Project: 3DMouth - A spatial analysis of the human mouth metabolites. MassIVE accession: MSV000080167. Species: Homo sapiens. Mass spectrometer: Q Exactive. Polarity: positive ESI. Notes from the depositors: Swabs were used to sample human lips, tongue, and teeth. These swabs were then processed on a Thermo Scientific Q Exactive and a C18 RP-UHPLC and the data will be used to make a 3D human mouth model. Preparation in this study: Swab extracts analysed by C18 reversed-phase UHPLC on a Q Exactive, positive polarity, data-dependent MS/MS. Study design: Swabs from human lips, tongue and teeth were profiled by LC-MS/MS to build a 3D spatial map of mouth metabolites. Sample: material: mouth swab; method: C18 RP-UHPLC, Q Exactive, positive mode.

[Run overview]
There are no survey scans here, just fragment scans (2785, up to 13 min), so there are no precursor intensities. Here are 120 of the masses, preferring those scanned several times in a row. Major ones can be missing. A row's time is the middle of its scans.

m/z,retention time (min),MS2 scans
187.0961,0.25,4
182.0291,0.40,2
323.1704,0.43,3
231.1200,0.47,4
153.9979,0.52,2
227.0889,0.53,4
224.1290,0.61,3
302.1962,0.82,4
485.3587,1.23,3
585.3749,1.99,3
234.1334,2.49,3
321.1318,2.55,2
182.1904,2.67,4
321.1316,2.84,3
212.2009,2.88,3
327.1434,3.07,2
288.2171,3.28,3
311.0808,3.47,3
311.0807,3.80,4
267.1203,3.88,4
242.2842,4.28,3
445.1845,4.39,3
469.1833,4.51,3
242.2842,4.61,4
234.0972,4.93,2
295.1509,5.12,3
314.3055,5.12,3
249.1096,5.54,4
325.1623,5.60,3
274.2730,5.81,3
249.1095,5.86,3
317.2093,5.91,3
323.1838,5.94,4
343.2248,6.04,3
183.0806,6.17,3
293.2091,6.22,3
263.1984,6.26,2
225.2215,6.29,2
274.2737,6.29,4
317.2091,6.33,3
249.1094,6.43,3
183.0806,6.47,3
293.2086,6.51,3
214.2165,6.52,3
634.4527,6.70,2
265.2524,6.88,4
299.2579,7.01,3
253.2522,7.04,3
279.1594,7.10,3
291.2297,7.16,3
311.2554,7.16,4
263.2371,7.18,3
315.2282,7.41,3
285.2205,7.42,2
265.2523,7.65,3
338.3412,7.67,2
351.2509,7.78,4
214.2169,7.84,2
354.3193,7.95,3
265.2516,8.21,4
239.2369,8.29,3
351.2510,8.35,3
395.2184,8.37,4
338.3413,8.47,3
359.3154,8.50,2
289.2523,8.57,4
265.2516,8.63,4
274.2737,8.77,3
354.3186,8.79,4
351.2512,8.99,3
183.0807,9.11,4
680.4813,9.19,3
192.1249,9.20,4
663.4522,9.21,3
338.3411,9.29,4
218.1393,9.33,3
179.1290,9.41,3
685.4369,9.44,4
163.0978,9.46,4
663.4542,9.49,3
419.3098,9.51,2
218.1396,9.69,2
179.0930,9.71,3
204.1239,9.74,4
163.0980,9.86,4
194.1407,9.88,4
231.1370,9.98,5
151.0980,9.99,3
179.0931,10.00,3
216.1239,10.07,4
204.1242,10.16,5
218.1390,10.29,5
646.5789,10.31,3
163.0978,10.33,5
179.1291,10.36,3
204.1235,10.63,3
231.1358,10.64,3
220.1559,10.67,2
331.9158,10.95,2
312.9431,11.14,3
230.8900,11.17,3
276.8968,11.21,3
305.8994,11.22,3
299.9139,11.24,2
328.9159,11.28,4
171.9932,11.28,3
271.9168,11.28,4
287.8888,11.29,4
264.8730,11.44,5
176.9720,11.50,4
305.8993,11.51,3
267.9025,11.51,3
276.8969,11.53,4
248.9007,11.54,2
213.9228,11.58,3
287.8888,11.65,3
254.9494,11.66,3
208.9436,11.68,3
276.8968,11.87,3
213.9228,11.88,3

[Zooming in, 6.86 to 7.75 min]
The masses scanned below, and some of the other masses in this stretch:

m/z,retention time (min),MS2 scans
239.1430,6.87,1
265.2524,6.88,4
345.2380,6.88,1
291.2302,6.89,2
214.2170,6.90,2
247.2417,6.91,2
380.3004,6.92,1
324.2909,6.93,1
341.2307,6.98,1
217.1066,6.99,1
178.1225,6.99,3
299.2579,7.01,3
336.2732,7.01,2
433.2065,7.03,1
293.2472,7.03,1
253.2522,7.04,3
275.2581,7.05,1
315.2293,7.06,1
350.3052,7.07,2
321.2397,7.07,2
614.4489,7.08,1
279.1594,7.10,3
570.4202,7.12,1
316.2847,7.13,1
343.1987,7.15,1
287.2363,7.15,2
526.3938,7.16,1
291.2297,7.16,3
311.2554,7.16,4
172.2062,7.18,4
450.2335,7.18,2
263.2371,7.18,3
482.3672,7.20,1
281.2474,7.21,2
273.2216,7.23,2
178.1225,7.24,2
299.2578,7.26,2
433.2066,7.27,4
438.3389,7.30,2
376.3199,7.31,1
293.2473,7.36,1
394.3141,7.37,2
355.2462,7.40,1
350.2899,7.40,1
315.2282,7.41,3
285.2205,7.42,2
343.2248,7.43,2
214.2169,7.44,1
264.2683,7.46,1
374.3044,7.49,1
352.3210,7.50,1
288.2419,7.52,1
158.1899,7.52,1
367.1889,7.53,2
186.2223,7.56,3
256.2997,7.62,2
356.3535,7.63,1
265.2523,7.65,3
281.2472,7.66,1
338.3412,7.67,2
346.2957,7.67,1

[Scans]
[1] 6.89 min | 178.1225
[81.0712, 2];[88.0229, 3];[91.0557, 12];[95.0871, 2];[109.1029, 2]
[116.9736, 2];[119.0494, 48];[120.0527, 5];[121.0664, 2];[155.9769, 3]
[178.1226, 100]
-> Ion formula C11H16NO+; adduct and structure open. A better scan would help confirm this. Estimated probability 0.92.
Peak assignments:
  m/z 91.0557 C7H7+ loss of C4H9NO
  m/z 95.0871 C7H11+ loss of C4H5NO
  m/z 109.1029 C8H13+ loss of C3H3NO
  m/z 119.0494 C8H7O+ loss of C3H9N
  m/z 121.0664 C8H9O+ loss of C3H7N
  m/z 178.1226 precursor

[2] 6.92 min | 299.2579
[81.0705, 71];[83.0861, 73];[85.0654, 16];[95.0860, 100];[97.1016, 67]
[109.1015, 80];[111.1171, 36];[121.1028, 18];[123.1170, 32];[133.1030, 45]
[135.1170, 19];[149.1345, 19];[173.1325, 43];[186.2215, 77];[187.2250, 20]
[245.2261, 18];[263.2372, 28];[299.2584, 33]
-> C18H35O3+; most likely C18H34O3 as [M+H]+. No structure assigned. Estimated probability 0.76.
Peak assignments:
  m/z 81.0705 C6H9+
  m/z 83.0861 C6H11+
  m/z 85.0654 C5H9O+
  m/z 95.0860 C7H11+
  m/z 97.1016 C7H13+
  m/z 109.1015 C8H13+
  m/z 111.1171 C8H15+
  m/z 121.1028 C9H13+
  m/z 123.1170 C9H15+
  m/z 133.1030 C10H13+
  m/z 135.1170 C10H15+
  m/z 245.2261 C18H29+ loss of 3 H2O
  m/z 263.2372 C18H31O+ loss of 2 H2O
  m/z 299.2584 precursor
Candidates for C18H34O3 [M+H]+, with the chance of each:
  FA 18:1+1O, CCCCCCCCC1OC1CCCCCCCC(=O)O (10%)
  not listed (90%)

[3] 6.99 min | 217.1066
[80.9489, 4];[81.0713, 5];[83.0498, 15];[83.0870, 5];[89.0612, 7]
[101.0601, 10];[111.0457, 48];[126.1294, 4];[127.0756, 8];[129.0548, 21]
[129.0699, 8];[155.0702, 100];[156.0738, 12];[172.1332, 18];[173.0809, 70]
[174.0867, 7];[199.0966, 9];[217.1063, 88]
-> [M+H]+ of C10H16O5; best candidate, uncertain: Lactone G (AA-DEG), O=C1CCCCC(=O)OCCOCCO1. Estimated probability 0.62.
Peak assignments:
  m/z 81.0713 C6H9+
  m/z 83.0498 C5H7O+
  m/z 83.0870 C6H11+
  m/z 89.0612 C4H9O2+
  m/z 101.0601 C5H9O2+
  m/z 111.0457 C6H7O2+
  m/z 127.0756 C7H11O2+ loss of C3H6O3
  m/z 129.0548 C6H9O3+ loss of C4H8O2
  m/z 155.0702 C8H11O3+ loss of C2H6O2
  m/z 173.0809 C8H13O4+ loss of C2H4O
  m/z 199.0966 C10H15O4+ loss of H2O
  m/z 217.1063 precursor
Candidates for C10H16O5 [M+H]+, with the chance of each:
  Lactone G (AA-DEG), O=C1CCCCC(=O)OCCOCCO1 (62%)
  not listed (38%)

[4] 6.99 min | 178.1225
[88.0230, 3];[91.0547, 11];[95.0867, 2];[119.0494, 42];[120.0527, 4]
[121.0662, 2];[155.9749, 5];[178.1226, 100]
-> Ion formula C11H16NO+; adduct and structure open. A better scan would help confirm this. Estimated probability 0.96.
Peak assignments:
  m/z 91.0547 C7H7+ loss of C4H9NO
  m/z 119.0494 C8H7O+ loss of C3H9N
  m/z 121.0662 C8H9O+ loss of C3H7N
  m/z 178.1226 precursor

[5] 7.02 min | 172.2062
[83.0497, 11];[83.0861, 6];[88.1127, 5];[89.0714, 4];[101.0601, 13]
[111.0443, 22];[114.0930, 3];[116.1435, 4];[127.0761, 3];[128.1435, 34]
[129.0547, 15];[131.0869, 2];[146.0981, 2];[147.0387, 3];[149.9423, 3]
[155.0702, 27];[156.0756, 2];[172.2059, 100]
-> Ion formula probably C11H26N+. The call may need more than this one scan.

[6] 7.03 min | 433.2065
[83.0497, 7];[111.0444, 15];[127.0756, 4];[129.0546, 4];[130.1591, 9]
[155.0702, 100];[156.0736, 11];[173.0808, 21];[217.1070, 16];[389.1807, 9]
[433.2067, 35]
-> [M+H]+ of C20H32O10; best candidate, uncertain: 1,4,7,14,17,20-hexaoxacyclohexacosane-8,13,21,26-tetrone, O=C1CCCCC(=O)OCCOCCOC(=O)CCCCC(=O)OCCOCCO1. Estimated probability 0.67.
Peak assignments:
  m/z 83.0497 C5H7O+
  m/z 111.0444 C6H7O2+
  m/z 129.0546 C6H9O3+
  m/z 155.0702 C8H11O3+
  m/z 173.0808 C8H13O4+
  m/z 217.1070 C10H17O5+
  m/z 389.1807 C18H29O9+ loss of C2H4O
  m/z 433.2067 precursor
Candidates for C20H32O10 [M+H]+, with the chance of each:
  1,4,7,14,17,20-hexaoxacyclohexacosane-8,13,21,26-tetrone, O=C1CCCCC(=O)OCCOCCOC(=O)CCCCC(=O)OCCOCCO1 (67%)
  not listed (33%)

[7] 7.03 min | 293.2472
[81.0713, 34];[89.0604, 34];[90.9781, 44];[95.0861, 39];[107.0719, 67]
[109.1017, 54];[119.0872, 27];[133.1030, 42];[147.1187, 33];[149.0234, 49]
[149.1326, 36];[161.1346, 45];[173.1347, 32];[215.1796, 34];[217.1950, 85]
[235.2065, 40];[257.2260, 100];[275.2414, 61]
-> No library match. Formula: undetermined. Neutral losses: 2 H2O to 257.2260. Low-mass fragments fit 147.1187 C11H15+, 133.1030 C10H13+, 119.0872 C9H11+, 109.1017 C8H13+, 95.0861 C7H11+, 89.0604 C4H9O2+, 81.0713 C6H9+. Often a marker: 89.0604 (polyethylene glycol unit); isomers are possible.

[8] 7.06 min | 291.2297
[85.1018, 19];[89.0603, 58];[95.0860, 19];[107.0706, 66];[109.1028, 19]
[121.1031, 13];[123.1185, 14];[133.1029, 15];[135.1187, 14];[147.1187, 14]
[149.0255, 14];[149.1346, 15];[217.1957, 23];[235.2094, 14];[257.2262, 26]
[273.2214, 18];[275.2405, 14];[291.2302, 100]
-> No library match. Formula: undetermined. Neutral losses: H2O to 273.2214. Low-mass fragments fit 123.1185 C9H15+, 109.1028 C8H13+, 107.0706 C4H11O3+, 95.0860 C7H11+, 89.0603 C4H9O2+, 85.1018 C6H13+. Often a marker: 89.0603 (polyethylene glycol unit); isomers are possible.

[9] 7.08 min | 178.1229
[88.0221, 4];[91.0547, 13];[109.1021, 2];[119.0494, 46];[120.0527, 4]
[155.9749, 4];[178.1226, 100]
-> Ion formula C11H16NO+; adduct and structure open. A better scan would help confirm this. Estimated probability 0.97.
Peak assignments:
  m/z 91.0547 C7H7+ loss of C4H9NO
  m/z 119.0494 C8H7O+ loss of C3H9N
  m/z 178.1226 precursor

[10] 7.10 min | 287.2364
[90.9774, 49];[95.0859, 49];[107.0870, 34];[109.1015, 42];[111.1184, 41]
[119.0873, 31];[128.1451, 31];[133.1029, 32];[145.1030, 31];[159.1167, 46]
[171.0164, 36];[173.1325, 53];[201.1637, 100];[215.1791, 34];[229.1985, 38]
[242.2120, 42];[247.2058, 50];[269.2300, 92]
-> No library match. Formula: undetermined. Low-mass fragments fit 128.1451 C8H18N+, 111.1184 C8H15+, 109.1015 C8H13+, 107.0870 C8H11+, 95.0859 C7H11+.

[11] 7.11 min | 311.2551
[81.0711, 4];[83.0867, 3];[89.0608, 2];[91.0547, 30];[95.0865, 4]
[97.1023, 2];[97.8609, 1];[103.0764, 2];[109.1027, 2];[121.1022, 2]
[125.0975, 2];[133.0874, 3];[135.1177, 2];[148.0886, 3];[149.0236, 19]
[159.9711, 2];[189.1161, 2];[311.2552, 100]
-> Ion formula probably C17H36NaO3+.

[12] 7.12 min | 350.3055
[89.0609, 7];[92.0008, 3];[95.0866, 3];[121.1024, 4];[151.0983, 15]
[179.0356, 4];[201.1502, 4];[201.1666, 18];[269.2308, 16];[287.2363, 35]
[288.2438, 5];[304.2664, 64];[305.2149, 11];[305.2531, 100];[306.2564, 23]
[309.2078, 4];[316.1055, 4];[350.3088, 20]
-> Ion formula probably C22H40NO2+. A better scan would help confirm this.

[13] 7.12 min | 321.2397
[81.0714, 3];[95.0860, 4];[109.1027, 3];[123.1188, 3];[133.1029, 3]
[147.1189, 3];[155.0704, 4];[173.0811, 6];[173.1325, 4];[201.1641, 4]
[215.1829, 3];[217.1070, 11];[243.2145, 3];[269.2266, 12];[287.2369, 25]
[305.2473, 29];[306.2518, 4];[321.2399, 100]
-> Ion formula probably C18H34NaO3+.

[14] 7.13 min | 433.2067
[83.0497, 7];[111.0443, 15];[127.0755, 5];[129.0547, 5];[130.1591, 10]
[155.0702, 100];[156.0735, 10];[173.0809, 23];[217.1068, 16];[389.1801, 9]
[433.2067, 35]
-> [M+H]+ of C20H32O10; best candidate, uncertain: 1,4,7,14,17,20-hexaoxacyclohexacosane-8,13,21,26-tetrone, O=C1CCCCC(=O)OCCOCCOC(=O)CCCCC(=O)OCCOCCO1. Estimated probability 0.67.
Peak assignments:
  m/z 83.0497 C5H7O+
  m/z 111.0443 C6H7O2+
  m/z 127.0755 C7H11O2+
  m/z 129.0547 C6H9O3+
  m/z 155.0702 C8H11O3+
  m/z 173.0809 C8H13O4+
  m/z 217.1068 C10H17O5+
  m/z 389.1801 C18H29O9+ loss of C2H4O
  m/z 433.2067 precursor
Candidates for C20H32O10 [M+H]+, with the chance of each:
  1,4,7,14,17,20-hexaoxacyclohexacosane-8,13,21,26-tetrone, O=C1CCCCC(=O)OCCOCCOC(=O)CCCCC(=O)OCCOCCO1 (67%)
  not listed (33%)

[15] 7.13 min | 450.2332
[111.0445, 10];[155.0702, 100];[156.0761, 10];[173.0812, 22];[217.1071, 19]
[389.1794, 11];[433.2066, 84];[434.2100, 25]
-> [M+NH4]+ of C20H32O10, probably 1,4,7,14,17,20-hexaoxacyclohexacosane-8,13,21,26-tetrone, O=C1CCCCC(=O)OCCOCCOC(=O)CCCCC(=O)OCCOCCO1. Estimated probability 0.74.
Peak assignments:
  m/z 111.0445 C6H7O2+
  m/z 155.0702 C8H11O3+
  m/z 173.0812 C8H13O4+
  m/z 217.1071 C10H17O5+
  m/z 389.1794 C18H29O9+ loss of C2H7NO
  m/z 433.2066 C20H33O10+ loss of NH3
Candidates for C20H32O10 [M+NH4]+, with the chance of each:
  1,4,7,14,17,20-hexaoxacyclohexacosane-8,13,21,26-tetrone, O=C1CCCCC(=O)OCCOCCOC(=O)CCCCC(=O)OCCOCCO1 (74%)
  not listed (26%)

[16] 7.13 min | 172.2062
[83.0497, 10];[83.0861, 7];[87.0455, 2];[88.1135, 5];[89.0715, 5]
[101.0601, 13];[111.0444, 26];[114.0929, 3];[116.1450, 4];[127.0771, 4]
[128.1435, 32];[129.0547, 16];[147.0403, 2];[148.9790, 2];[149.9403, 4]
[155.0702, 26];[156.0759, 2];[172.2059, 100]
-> Ion formula probably C11H26N+. The call may need more than this one scan.

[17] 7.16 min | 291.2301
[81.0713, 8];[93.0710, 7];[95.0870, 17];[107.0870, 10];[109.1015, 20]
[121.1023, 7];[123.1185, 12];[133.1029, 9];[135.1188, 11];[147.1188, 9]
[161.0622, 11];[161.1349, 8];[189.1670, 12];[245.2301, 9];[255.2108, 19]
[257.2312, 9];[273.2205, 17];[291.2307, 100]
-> Ion formula probably C19H31O2+. Estimated probability 0.80.
Peak assignments:
  m/z 81.0713 C6H9+
  m/z 93.0710 C7H9+
  m/z 95.0870 C7H11+
  m/z 107.0870 C8H11+
  m/z 109.1015 C8H13+
  m/z 121.1023 C9H13+
  m/z 123.1185 C9H15+
  m/z 133.1029 C10H13+
  m/z 255.2108 C19H27+ loss of 2 H2O
  m/z 273.2205 C19H29O+ loss of H2O
  m/z 291.2307 precursor

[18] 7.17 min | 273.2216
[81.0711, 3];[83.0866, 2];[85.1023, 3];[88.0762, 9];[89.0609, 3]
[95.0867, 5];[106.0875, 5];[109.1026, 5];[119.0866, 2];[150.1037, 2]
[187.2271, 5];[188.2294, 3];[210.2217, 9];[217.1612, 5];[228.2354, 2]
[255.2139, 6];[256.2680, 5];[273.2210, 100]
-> Ion formula probably C19H29O+.

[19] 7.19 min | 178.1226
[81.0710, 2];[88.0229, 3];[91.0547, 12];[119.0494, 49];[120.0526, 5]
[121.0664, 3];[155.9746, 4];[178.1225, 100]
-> Ion formula C11H16NO+; adduct and structure open. A better scan would help confirm this. Estimated probability 0.93.
Peak assignments:
  m/z 91.0547 C7H7+ loss of C4H9NO
  m/z 119.0494 C8H7O+ loss of C3H9N
  m/z 121.0664 C8H9O+ loss of C3H7N
  m/z 178.1225 precursor

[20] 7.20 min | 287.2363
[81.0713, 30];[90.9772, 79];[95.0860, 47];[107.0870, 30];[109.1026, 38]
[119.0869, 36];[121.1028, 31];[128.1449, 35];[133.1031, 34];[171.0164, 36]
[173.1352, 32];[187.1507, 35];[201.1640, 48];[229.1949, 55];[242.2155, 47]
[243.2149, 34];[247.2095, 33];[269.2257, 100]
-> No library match. Formula: undetermined. Neutral losses: H2O to 269.2257, CH3NO to 242.2155. Low-mass fragments fit 128.1449 C8H18N+, 121.1028 C9H13+, 119.0869 C9H11+, 109.1026 C8H13+, 107.0870 C8H11+, 95.0860 C7H11+, 81.0713 C6H9+.

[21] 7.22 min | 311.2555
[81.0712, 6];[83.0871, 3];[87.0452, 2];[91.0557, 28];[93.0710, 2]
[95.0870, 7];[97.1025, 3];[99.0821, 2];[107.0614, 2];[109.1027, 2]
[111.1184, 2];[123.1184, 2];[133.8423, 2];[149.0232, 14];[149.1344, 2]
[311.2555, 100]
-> Ion formula probably C17H36NaO3+.

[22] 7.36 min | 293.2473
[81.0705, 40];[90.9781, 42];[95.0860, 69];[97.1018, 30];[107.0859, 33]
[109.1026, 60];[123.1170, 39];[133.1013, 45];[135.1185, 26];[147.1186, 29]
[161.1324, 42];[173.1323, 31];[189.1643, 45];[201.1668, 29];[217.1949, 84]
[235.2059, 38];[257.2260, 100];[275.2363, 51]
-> Formula C19H32O2, ion [M+H]+. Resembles Androstane-3,17-diol (C1CC2CC(O)CCC2(C)C2CCC3(C)C(O)CCC3C12) but not peak for peak; possibly an isomer.
Peak assignments:
  m/z 81.0705 C6H9+
  m/z 95.0860 C7H11+
  m/z 107.0859 C8H11+
  m/z 109.1026 C8H13+
  m/z 123.1170 C9H15+
  m/z 133.1013 C10H13+
  m/z 135.1185 C10H15+
  m/z 147.1186 C11H15+
  m/z 161.1324 C12H17+
  m/z 217.1949 C16H25+ loss of C3H8O2
  m/z 257.2260 C19H29+ loss of 2 H2O
  m/z 275.2363 C19H31O+ loss of H2O

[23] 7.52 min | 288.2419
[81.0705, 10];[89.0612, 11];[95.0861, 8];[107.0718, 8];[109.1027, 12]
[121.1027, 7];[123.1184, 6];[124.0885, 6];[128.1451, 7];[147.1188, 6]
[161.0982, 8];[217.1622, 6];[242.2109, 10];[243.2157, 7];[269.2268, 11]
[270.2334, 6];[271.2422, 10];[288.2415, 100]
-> Ion formula probably C20H31O+. The selected precursor is its M+1 isotope peak. Estimated probability 0.51.

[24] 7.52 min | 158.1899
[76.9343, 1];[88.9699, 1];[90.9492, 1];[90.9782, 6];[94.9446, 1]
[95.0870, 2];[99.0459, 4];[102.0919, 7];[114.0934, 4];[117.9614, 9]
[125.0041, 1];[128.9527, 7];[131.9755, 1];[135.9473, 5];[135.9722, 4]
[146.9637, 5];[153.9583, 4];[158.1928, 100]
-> Likely inorganic or metal-containing ion. A better scan would help confirm this. Estimated probability 0.78.

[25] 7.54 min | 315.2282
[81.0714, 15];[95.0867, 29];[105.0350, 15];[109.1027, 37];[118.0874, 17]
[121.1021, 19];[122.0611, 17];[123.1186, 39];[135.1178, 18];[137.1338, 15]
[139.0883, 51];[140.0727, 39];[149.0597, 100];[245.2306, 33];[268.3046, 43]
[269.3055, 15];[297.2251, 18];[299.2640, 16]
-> Appears at about the same time as scan 22, and together they fit one molecule, C19H32O2, as [M+H]+ there and [M+Na]+ here. Going by this scan only: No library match. Formula: undetermined. Low-mass fragments fit 139.0883 C7H11N2O+, 137.1338 C10H17+, 135.1178 C10H15+, 121.1021 C9H13+, 118.0874 C5H12NO2+, 109.1027 C8H13+, 95.0867 C7H11+, 81.0714 C6H9+.

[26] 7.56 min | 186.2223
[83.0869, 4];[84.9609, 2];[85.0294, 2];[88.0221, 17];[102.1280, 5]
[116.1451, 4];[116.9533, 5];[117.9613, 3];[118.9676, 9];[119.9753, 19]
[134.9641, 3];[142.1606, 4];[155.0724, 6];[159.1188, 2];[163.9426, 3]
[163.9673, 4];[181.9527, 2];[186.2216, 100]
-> Ion formula probably C12H28N+. A better scan would help confirm this.

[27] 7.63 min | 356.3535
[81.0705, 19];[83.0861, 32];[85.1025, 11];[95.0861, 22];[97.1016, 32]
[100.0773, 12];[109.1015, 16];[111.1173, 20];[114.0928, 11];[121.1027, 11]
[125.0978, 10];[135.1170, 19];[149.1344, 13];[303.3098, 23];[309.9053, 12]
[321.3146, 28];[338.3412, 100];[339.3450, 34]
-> C22H46NO2+; most likely C22H45NO2 as [M+H]+. No structure assigned. Estimated probability 0.88.
Peak assignments:
  m/z 81.0705 C6H9+
  m/z 83.0861 C6H11+
  m/z 85.1025 C6H13+
  m/z 95.0861 C7H11+
  m/z 97.1016 C7H13+
  m/z 100.0773 C5H10NO+
  m/z 109.1015 C8H13+
  m/z 111.1173 C8H15+
  m/z 114.0928 C6H12NO+
  m/z 121.1027 C9H13+
  m/z 125.0978 C8H13O+
  m/z 135.1170 C10H15+
  m/z 149.1344 C11H17+
  m/z 321.3146 C22H41O+ loss of H2O + NH3
  m/z 338.3412 C22H44NO+ loss of H2O

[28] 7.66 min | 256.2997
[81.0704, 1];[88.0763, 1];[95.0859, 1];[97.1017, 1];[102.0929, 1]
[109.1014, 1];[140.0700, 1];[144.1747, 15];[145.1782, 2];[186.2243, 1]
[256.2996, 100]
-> Ion formula C17H38N+; adduct and structure open. Estimated probability 0.98. Likely class: Organonitrogen compounds. A better scan would help confirm this.
Peak assignments:
  m/z 97.1017 C7H13+
  m/z 144.1747 C9H22N+
  m/z 256.2996 precursor

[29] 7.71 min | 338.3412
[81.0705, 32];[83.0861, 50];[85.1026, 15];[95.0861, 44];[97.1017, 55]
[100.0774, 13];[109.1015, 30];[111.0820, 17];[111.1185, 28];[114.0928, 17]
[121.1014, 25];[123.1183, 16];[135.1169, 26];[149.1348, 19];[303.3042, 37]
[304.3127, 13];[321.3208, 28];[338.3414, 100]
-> Comes out with scan 27, and together they fit one molecule, C22H45NO2, as [M+H]+ there and [M+H-H2O]+ here. That would make the ion C22H44NO+.
Peak assignments:
  m/z 81.0705 C6H9+
  m/z 83.0861 C6H11+
  m/z 85.1026 C6H13+
  m/z 95.0861 C7H11+
  m/z 97.1017 C7H13+
  m/z 100.0774 C5H10NO+
  m/z 109.1015 C8H13+
  m/z 111.0820 C7H11O+
  m/z 111.1185 C8H15+
  m/z 114.0928 C6H12NO+
  m/z 121.1014 C9H13+
  m/z 123.1183 C9H15+
  m/z 135.1169 C10H15+
  m/z 303.3042 C22H39+ loss of H2O + NH3
  m/z 338.3414 precursor

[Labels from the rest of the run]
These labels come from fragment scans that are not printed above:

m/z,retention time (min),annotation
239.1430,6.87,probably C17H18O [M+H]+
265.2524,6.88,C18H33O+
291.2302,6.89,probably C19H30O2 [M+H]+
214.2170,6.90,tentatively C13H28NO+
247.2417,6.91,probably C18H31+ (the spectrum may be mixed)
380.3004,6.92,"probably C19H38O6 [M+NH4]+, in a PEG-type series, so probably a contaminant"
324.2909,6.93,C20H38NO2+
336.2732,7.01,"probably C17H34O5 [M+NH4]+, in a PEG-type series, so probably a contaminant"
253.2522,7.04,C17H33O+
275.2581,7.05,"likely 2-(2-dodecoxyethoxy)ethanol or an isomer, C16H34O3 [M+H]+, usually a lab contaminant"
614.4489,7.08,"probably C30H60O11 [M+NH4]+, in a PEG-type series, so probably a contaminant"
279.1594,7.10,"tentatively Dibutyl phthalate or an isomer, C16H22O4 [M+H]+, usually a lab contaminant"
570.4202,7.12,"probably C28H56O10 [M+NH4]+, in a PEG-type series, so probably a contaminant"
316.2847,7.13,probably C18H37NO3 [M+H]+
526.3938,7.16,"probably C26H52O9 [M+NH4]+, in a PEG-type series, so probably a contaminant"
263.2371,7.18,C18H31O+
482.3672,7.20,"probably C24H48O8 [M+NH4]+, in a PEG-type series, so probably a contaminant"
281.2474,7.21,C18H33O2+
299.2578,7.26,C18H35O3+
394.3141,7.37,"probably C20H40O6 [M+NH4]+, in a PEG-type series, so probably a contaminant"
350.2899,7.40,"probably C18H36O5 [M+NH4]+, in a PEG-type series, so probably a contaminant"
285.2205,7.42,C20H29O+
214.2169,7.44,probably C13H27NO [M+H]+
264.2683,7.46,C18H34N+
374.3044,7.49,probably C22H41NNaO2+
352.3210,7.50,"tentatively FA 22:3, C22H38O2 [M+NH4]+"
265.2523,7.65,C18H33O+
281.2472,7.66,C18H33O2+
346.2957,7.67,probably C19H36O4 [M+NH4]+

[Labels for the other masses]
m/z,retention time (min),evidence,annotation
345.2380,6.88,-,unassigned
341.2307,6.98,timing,"probably [M+Na]+ of the molecule that gives 336.2732 (C17H34O5), in a PEG-type series, so probably a contaminant"
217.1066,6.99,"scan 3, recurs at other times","tentatively Lactone G (AA-DEG), C10H16O5 [M+H]+, usually a lab contaminant (perhaps background, or a peak's tail)"
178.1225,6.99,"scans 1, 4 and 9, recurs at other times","probably C11H16NO+ (perhaps background, or a peak's tail)"
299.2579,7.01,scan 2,probably C18H34O3 [M+H]+
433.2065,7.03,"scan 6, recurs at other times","tentatively 1,4,7,14,17,20-hexaoxacyclohexacosane-8,13,21,26-tetrone, C20H32O10 [M+H]+, usually a lab contaminant (perhaps background, or a peak's tail)"
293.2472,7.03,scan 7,unassigned
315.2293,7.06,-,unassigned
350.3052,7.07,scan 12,tentatively C22H40NO2+
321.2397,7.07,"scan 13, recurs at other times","tentatively C18H34NaO3+ (perhaps background, or a peak's tail)"
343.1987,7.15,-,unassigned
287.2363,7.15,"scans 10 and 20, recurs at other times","unassigned (perhaps background, or a peak's tail)"
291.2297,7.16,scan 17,tentatively C19H31O2+
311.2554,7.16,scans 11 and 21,tentatively C17H36NaO3+
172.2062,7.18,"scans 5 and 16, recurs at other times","tentatively C11H26N+ (perhaps background, or a peak's tail)"
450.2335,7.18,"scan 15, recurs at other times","likely 1,4,7,14,17,20-hexaoxacyclohexacosane-8,13,21,26-tetrone, C20H32O10 [M+NH4]+, usually a lab contaminant (perhaps background, or a peak's tail)"
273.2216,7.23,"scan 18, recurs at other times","tentatively C19H29O+ (perhaps background, or a peak's tail)"
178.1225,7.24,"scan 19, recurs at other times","probably C11H16NO+ (perhaps background, or a peak's tail)"
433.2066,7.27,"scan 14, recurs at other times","tentatively 1,4,7,14,17,20-hexaoxacyclohexacosane-8,13,21,26-tetrone, C20H32O10 [M+H]+, usually a lab contaminant (perhaps background, or a peak's tail)"
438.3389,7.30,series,"probably a PEG-type polymer or detergent, one of a series with steps of C2H4O"
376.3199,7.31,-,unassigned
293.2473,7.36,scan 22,"tentatively Androstane-3,17-diol or an isomer, C19H32O2 [M+H]+"
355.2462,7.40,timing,"probably [M+Na]+ of the molecule that gives 350.2899 (C18H36O5), in a PEG-type series, so probably a contaminant"
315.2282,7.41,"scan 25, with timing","probably [M+Na]+ of the molecule that gives 293.2473 (tentatively Androstane-3,17-diol or an isomer)"
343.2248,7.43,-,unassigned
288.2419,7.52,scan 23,perhaps an isotope peak of C20H31O+
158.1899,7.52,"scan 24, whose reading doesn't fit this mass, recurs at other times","unassigned (perhaps background, or a peak's tail)"
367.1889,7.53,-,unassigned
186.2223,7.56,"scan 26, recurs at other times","tentatively C12H28N+ (perhaps background, or a peak's tail)"
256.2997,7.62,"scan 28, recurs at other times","probably C17H38N+ (perhaps background, or a peak's tail)"
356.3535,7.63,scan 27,probably C22H45NO2 [M+H]+
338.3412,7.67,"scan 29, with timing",probably [M+H-H2O]+ of the molecule that gives 356.3535 (C22H45NO2)

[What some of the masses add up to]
- At 7.01 min, 2 masses probably come from one molecule, C17H34O5, in a PEG-type series, so probably a contaminant: 336.2732 [M+NH4]+ and 341.2307 [M+Na]+.
- At 7.36 min, 2 masses probably come from one molecule, tentatively Androstane-3,17-diol or an isomer (C19H32O2): 293.2473 [M+H]+ and 315.2282 [M+Na]+.
- At 7.40 min, 2 masses probably come from one molecule, C18H36O5, in a PEG-type series, so probably a contaminant: 350.2899 [M+NH4]+ and 355.2462 [M+Na]+.
- At 7.63 min, 2 masses probably come from one molecule, C22H45NO2: 356.3535 [M+H]+ and 338.3412 [M+H-H2O]+.